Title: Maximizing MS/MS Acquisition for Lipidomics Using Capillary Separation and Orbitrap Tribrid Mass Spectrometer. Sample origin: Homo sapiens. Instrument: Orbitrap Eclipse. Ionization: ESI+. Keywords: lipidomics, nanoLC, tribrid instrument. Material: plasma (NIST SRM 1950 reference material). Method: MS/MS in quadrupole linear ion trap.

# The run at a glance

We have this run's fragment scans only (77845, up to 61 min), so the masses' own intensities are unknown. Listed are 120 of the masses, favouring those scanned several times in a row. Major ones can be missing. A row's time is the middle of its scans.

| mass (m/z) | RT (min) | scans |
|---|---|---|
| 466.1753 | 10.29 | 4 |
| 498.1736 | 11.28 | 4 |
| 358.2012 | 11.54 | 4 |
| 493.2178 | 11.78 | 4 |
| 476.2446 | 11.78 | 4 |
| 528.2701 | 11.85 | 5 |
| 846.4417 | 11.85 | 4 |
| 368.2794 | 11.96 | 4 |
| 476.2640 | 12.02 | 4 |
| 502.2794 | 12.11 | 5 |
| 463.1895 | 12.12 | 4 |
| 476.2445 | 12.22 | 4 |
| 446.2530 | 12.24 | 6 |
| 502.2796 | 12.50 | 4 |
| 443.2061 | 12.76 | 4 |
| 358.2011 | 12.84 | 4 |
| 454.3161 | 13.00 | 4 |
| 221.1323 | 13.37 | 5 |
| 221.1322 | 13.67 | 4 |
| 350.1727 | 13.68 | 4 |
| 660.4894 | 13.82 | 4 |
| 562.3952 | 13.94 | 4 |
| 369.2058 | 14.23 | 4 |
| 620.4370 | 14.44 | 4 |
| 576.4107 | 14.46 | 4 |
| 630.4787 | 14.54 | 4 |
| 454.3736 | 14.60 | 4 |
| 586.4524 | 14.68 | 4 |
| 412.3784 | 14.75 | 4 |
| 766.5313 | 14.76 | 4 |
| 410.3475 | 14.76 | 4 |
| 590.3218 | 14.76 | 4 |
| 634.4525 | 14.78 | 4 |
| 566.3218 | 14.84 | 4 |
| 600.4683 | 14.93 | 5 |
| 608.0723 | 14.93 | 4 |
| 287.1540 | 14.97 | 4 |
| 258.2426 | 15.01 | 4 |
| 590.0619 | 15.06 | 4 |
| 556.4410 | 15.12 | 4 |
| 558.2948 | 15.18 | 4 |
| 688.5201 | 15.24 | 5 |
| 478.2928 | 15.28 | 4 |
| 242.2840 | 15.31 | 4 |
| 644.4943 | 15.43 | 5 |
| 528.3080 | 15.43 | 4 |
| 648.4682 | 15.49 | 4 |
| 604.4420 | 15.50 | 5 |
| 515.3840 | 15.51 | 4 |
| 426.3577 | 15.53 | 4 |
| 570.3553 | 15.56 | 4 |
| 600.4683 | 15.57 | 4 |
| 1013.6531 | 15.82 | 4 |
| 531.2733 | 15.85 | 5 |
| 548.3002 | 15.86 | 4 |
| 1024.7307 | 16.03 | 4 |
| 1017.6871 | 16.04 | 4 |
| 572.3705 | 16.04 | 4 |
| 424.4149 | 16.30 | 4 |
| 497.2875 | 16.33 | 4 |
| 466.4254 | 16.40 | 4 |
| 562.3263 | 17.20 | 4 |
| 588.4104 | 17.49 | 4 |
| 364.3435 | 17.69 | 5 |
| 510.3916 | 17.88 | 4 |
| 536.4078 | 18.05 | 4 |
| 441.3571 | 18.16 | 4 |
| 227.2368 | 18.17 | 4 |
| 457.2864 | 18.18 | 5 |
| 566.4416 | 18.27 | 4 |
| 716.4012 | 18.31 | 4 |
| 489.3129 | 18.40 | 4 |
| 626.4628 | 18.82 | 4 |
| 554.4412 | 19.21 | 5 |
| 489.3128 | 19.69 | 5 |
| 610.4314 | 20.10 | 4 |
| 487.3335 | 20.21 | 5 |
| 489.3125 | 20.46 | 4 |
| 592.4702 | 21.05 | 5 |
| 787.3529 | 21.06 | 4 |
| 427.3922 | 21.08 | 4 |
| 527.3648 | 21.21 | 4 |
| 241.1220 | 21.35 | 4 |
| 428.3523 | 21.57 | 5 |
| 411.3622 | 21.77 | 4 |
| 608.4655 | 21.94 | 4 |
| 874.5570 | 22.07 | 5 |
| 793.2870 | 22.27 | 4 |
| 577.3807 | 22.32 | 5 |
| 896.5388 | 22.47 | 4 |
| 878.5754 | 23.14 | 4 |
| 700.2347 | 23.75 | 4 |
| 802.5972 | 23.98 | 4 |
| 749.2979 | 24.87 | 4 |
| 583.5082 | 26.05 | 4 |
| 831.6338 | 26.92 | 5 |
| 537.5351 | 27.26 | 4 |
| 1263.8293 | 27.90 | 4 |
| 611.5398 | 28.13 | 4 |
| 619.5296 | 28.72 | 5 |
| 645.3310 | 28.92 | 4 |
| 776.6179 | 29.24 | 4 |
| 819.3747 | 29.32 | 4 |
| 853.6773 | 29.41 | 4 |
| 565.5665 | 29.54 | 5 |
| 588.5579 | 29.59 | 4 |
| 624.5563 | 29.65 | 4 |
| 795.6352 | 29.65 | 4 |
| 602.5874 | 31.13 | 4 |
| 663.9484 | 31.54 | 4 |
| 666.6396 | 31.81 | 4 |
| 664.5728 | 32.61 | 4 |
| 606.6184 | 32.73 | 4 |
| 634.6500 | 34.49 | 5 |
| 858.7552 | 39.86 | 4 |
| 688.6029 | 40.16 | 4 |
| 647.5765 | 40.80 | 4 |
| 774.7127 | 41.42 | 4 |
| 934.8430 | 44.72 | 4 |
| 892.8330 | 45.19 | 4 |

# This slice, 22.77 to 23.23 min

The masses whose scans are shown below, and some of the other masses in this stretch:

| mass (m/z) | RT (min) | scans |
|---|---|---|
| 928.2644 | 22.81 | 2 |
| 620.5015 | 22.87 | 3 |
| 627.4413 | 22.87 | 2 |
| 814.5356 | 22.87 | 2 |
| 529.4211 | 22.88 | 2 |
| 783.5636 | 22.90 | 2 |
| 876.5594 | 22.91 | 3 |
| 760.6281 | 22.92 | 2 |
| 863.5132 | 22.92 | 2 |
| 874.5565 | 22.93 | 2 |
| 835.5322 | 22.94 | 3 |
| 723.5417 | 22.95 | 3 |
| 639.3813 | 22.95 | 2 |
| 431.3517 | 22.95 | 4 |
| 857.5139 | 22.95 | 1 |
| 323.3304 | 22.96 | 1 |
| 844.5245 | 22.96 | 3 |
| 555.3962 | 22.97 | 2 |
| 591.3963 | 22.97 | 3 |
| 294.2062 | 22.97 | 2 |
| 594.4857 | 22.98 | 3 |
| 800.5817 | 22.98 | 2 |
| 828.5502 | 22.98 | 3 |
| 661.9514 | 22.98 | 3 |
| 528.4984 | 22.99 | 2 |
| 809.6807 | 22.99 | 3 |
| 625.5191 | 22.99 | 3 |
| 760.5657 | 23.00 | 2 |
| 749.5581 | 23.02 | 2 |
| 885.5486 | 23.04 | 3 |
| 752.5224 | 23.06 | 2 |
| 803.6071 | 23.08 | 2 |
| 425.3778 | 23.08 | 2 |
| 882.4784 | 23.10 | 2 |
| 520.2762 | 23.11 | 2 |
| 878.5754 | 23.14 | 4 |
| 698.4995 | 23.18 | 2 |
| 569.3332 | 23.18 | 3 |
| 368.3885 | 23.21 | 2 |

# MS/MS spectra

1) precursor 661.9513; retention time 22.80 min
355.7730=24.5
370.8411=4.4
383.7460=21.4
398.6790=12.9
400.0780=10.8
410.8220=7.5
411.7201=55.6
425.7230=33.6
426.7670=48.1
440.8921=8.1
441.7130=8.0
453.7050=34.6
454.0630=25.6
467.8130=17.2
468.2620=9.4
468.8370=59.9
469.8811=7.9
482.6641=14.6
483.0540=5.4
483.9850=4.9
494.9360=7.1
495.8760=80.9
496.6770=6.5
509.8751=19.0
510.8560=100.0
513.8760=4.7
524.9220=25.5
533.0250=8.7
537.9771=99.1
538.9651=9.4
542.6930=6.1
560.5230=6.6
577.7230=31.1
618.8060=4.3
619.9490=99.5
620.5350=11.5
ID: Reads as inorganic or metal-containing ion. (p = 0.65)

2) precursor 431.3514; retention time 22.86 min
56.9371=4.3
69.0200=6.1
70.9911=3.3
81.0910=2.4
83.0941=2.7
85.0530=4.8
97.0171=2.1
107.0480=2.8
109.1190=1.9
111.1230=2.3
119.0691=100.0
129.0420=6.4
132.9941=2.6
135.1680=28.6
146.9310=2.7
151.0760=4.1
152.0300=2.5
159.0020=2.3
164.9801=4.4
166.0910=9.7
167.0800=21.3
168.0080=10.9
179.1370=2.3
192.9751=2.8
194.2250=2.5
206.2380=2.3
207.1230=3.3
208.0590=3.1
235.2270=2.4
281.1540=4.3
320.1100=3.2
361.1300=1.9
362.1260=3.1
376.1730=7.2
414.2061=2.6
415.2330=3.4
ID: Tentative composition C28H47O3+. This scan alone may not settle the call. (p = 0.89).
Annotated peaks: 119.0691: C5H11O3+

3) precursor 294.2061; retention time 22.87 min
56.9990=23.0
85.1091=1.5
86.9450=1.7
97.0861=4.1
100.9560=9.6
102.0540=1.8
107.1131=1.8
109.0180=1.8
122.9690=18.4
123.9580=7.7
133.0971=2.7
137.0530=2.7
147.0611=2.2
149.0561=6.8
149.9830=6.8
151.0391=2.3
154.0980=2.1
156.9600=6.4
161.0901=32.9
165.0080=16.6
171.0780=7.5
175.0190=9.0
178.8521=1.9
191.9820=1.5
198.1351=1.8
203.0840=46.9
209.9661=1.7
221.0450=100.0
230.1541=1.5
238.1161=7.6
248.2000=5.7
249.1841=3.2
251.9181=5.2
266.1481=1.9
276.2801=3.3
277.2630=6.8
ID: Tentative composition C17H28NO3+. Some main peaks are unassigned, so the spectrum may be mixed.

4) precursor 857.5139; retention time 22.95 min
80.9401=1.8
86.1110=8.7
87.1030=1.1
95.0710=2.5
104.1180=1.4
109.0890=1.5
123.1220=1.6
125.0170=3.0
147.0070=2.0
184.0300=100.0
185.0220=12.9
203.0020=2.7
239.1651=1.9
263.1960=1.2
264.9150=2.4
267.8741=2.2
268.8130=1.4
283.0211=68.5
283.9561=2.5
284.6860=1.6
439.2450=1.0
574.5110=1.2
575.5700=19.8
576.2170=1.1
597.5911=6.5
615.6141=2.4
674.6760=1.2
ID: A weak lead: PI 34:2, C43H79O13P, [M+Na]+. (p = 0.57).
Annotated peaks: 575.5700: C37H76NaO2+

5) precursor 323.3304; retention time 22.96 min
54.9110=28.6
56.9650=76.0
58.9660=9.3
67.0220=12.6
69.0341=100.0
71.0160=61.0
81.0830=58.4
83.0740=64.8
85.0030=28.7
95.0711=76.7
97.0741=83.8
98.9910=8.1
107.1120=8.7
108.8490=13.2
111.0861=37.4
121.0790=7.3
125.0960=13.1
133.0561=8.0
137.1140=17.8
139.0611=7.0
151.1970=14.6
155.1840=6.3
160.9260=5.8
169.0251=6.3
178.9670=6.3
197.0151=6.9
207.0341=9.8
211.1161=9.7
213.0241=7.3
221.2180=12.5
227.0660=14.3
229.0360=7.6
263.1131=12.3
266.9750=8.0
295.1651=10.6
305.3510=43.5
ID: No annotation.

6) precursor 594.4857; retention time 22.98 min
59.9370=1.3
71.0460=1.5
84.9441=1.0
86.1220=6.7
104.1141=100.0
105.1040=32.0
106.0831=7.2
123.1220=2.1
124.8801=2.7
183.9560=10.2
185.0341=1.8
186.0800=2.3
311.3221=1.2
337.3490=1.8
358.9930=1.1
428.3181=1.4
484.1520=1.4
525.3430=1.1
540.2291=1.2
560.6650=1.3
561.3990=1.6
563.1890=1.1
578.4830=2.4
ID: Tentative composition C32H69NO6P+. This scan alone may not settle the call. Some main peaks are unassigned, so the spectrum may be mixed.

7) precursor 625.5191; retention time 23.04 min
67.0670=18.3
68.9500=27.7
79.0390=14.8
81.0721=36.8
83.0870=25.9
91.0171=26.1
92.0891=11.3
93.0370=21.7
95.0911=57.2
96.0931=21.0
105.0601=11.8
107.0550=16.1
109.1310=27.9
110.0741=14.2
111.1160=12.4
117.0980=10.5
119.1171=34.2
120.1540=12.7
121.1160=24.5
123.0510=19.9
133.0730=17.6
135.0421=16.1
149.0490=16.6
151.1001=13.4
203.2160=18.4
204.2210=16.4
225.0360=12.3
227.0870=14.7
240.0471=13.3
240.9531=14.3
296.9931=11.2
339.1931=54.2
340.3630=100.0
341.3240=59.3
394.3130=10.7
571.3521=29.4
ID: Ion formula C41H69O4+; adduct and structure open. This scan alone may not settle the call. Some main peaks are unassigned, so the spectrum may be mixed.

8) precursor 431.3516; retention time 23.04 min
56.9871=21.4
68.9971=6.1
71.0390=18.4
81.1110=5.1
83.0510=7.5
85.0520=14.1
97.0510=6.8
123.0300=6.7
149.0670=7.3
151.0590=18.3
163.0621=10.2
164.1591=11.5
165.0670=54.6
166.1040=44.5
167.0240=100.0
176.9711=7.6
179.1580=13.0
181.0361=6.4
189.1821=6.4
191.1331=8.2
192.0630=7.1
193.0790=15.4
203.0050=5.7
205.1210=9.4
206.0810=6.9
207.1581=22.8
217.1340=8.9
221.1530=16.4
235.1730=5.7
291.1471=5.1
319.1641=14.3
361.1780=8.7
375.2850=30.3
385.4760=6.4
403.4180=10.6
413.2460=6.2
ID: Tentative composition C28H47O3+. This scan alone may not settle the call. Some main peaks are unassigned, so the spectrum may be mixed.

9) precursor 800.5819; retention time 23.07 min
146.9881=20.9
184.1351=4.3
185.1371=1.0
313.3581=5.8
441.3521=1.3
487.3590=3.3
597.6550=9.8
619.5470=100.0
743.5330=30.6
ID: Tentative composition C44H83NO9P+. Another ion of the same compound would help confirm this.

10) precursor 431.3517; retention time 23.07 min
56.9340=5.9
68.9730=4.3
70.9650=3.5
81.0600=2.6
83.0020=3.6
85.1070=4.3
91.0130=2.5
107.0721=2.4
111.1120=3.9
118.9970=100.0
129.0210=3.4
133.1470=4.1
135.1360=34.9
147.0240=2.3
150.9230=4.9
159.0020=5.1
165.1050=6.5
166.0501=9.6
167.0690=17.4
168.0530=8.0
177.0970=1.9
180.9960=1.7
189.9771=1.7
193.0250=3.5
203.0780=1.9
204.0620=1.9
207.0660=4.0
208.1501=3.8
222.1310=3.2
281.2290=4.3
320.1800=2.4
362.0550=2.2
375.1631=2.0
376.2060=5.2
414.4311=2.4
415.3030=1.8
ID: Tentative composition C28H47O3+. Some main peaks are unassigned, so the spectrum may be mixed.

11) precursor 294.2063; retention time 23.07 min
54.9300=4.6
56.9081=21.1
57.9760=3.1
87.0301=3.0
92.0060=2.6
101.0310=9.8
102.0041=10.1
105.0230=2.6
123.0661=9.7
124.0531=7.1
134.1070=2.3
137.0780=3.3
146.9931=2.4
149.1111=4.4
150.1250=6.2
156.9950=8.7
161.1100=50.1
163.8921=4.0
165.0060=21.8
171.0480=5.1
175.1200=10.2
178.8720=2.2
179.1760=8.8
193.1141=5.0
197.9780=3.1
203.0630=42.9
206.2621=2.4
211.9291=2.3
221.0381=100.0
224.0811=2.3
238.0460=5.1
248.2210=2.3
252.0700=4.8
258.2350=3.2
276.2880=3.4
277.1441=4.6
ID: Tentative composition C17H28NO3+. Some main peaks are unassigned, so the spectrum may be mixed.

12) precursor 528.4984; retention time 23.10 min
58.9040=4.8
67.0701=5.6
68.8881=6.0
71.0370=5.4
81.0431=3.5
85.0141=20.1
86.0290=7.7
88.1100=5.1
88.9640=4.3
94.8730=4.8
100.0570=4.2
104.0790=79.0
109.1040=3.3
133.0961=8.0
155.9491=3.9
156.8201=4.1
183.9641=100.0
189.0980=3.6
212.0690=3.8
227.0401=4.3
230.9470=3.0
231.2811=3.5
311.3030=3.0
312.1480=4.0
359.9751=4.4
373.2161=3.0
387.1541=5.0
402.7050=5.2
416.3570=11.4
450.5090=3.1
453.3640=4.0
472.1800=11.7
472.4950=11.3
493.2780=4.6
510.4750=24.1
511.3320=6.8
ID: Tentative composition C32H66NO4+. Some main peaks are unassigned, so the spectrum may be mixed.

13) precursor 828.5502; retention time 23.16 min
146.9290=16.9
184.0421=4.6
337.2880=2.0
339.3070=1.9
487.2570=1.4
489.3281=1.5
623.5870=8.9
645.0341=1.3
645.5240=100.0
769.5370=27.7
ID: Likely formula C46H80NO8P ([M+Na]+, ion C46H80NNaO8P+). This scan alone may not settle the call. (p = 0.90).
Annotated peaks: 645.5240: C44H69O3+

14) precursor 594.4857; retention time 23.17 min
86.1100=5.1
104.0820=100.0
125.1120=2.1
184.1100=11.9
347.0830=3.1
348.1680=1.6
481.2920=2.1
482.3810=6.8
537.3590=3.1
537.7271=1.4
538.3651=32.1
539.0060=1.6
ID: Likely formula C32H68NO6P ([M+H]+, ion C32H69NO6P+). (p = 0.90). Likely class: Glycerophospholipids. This scan alone may not settle the call.
Annotated peaks: 184.1100: C6H19NO3P+

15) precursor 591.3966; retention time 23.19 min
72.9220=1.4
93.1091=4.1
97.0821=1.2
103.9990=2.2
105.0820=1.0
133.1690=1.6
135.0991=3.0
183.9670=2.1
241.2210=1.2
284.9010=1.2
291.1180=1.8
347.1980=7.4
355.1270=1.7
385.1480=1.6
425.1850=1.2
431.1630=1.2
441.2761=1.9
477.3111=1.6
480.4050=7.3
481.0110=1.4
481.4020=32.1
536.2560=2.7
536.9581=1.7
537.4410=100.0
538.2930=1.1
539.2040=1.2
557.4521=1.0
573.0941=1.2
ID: Tentative composition C38H56O3P+. This scan alone may not settle the call. Some main peaks are unassigned, so the spectrum may be mixed.

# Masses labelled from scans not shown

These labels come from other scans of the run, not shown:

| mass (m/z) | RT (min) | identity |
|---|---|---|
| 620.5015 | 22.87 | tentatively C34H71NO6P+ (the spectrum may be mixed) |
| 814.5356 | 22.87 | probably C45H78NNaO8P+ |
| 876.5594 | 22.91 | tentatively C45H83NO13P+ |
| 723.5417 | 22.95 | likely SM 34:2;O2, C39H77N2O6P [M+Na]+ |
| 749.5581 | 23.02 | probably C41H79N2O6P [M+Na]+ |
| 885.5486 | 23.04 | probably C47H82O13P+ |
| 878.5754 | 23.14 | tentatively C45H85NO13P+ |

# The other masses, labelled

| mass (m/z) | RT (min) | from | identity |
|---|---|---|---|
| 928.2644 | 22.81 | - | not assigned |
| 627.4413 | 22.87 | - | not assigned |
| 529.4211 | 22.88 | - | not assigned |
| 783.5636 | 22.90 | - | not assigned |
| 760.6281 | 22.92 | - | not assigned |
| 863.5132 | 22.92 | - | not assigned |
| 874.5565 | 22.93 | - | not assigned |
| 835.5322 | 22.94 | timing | probably [M+H]+ of the molecule that gives 857.5139 (tentatively PI 34:2) |
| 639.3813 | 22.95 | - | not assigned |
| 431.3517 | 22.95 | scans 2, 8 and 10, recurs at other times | tentatively C28H47O3+ (perhaps background, or a peak's tail) |
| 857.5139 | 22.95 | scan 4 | tentatively PI 34:2, C43H79O13P [M+Na]+ |
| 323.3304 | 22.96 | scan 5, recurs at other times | not assigned (perhaps background, or a peak's tail) |
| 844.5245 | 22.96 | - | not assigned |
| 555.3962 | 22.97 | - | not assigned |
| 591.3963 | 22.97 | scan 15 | tentatively C38H56O3P+ (the spectrum may be mixed) |
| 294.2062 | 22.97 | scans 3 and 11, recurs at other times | tentatively C17H28NO3+ (the spectrum may be mixed) (perhaps background, or a peak's tail) |
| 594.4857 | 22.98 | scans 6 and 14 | probably C32H68NO6P [M+H]+ |
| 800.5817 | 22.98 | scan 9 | tentatively C44H83NO9P+ |
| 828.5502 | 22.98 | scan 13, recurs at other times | probably C46H80NO8P [M+Na]+ (perhaps background, or a peak's tail) |
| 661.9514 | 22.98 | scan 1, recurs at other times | probably an inorganic or metal-containing ion (perhaps background, or a peak's tail) |
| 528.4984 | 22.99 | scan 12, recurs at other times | tentatively C32H66NO4+ (the spectrum may be mixed) (perhaps background, or a peak's tail) |
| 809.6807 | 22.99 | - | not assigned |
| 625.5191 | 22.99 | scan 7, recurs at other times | probably C41H69O4+ (the spectrum may be mixed) (perhaps background, or a peak's tail) |
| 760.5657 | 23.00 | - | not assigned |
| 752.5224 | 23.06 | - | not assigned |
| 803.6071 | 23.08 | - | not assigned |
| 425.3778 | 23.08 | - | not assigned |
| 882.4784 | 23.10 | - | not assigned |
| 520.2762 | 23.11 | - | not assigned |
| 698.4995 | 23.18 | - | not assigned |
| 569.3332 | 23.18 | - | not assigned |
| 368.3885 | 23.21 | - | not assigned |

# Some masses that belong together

- At 22.95 min, 2 masses probably come from one molecule, tentatively PI 34:2 (C43H79O13P): 857.5139 [M+Na]+ and 835.5322 [M+H]+.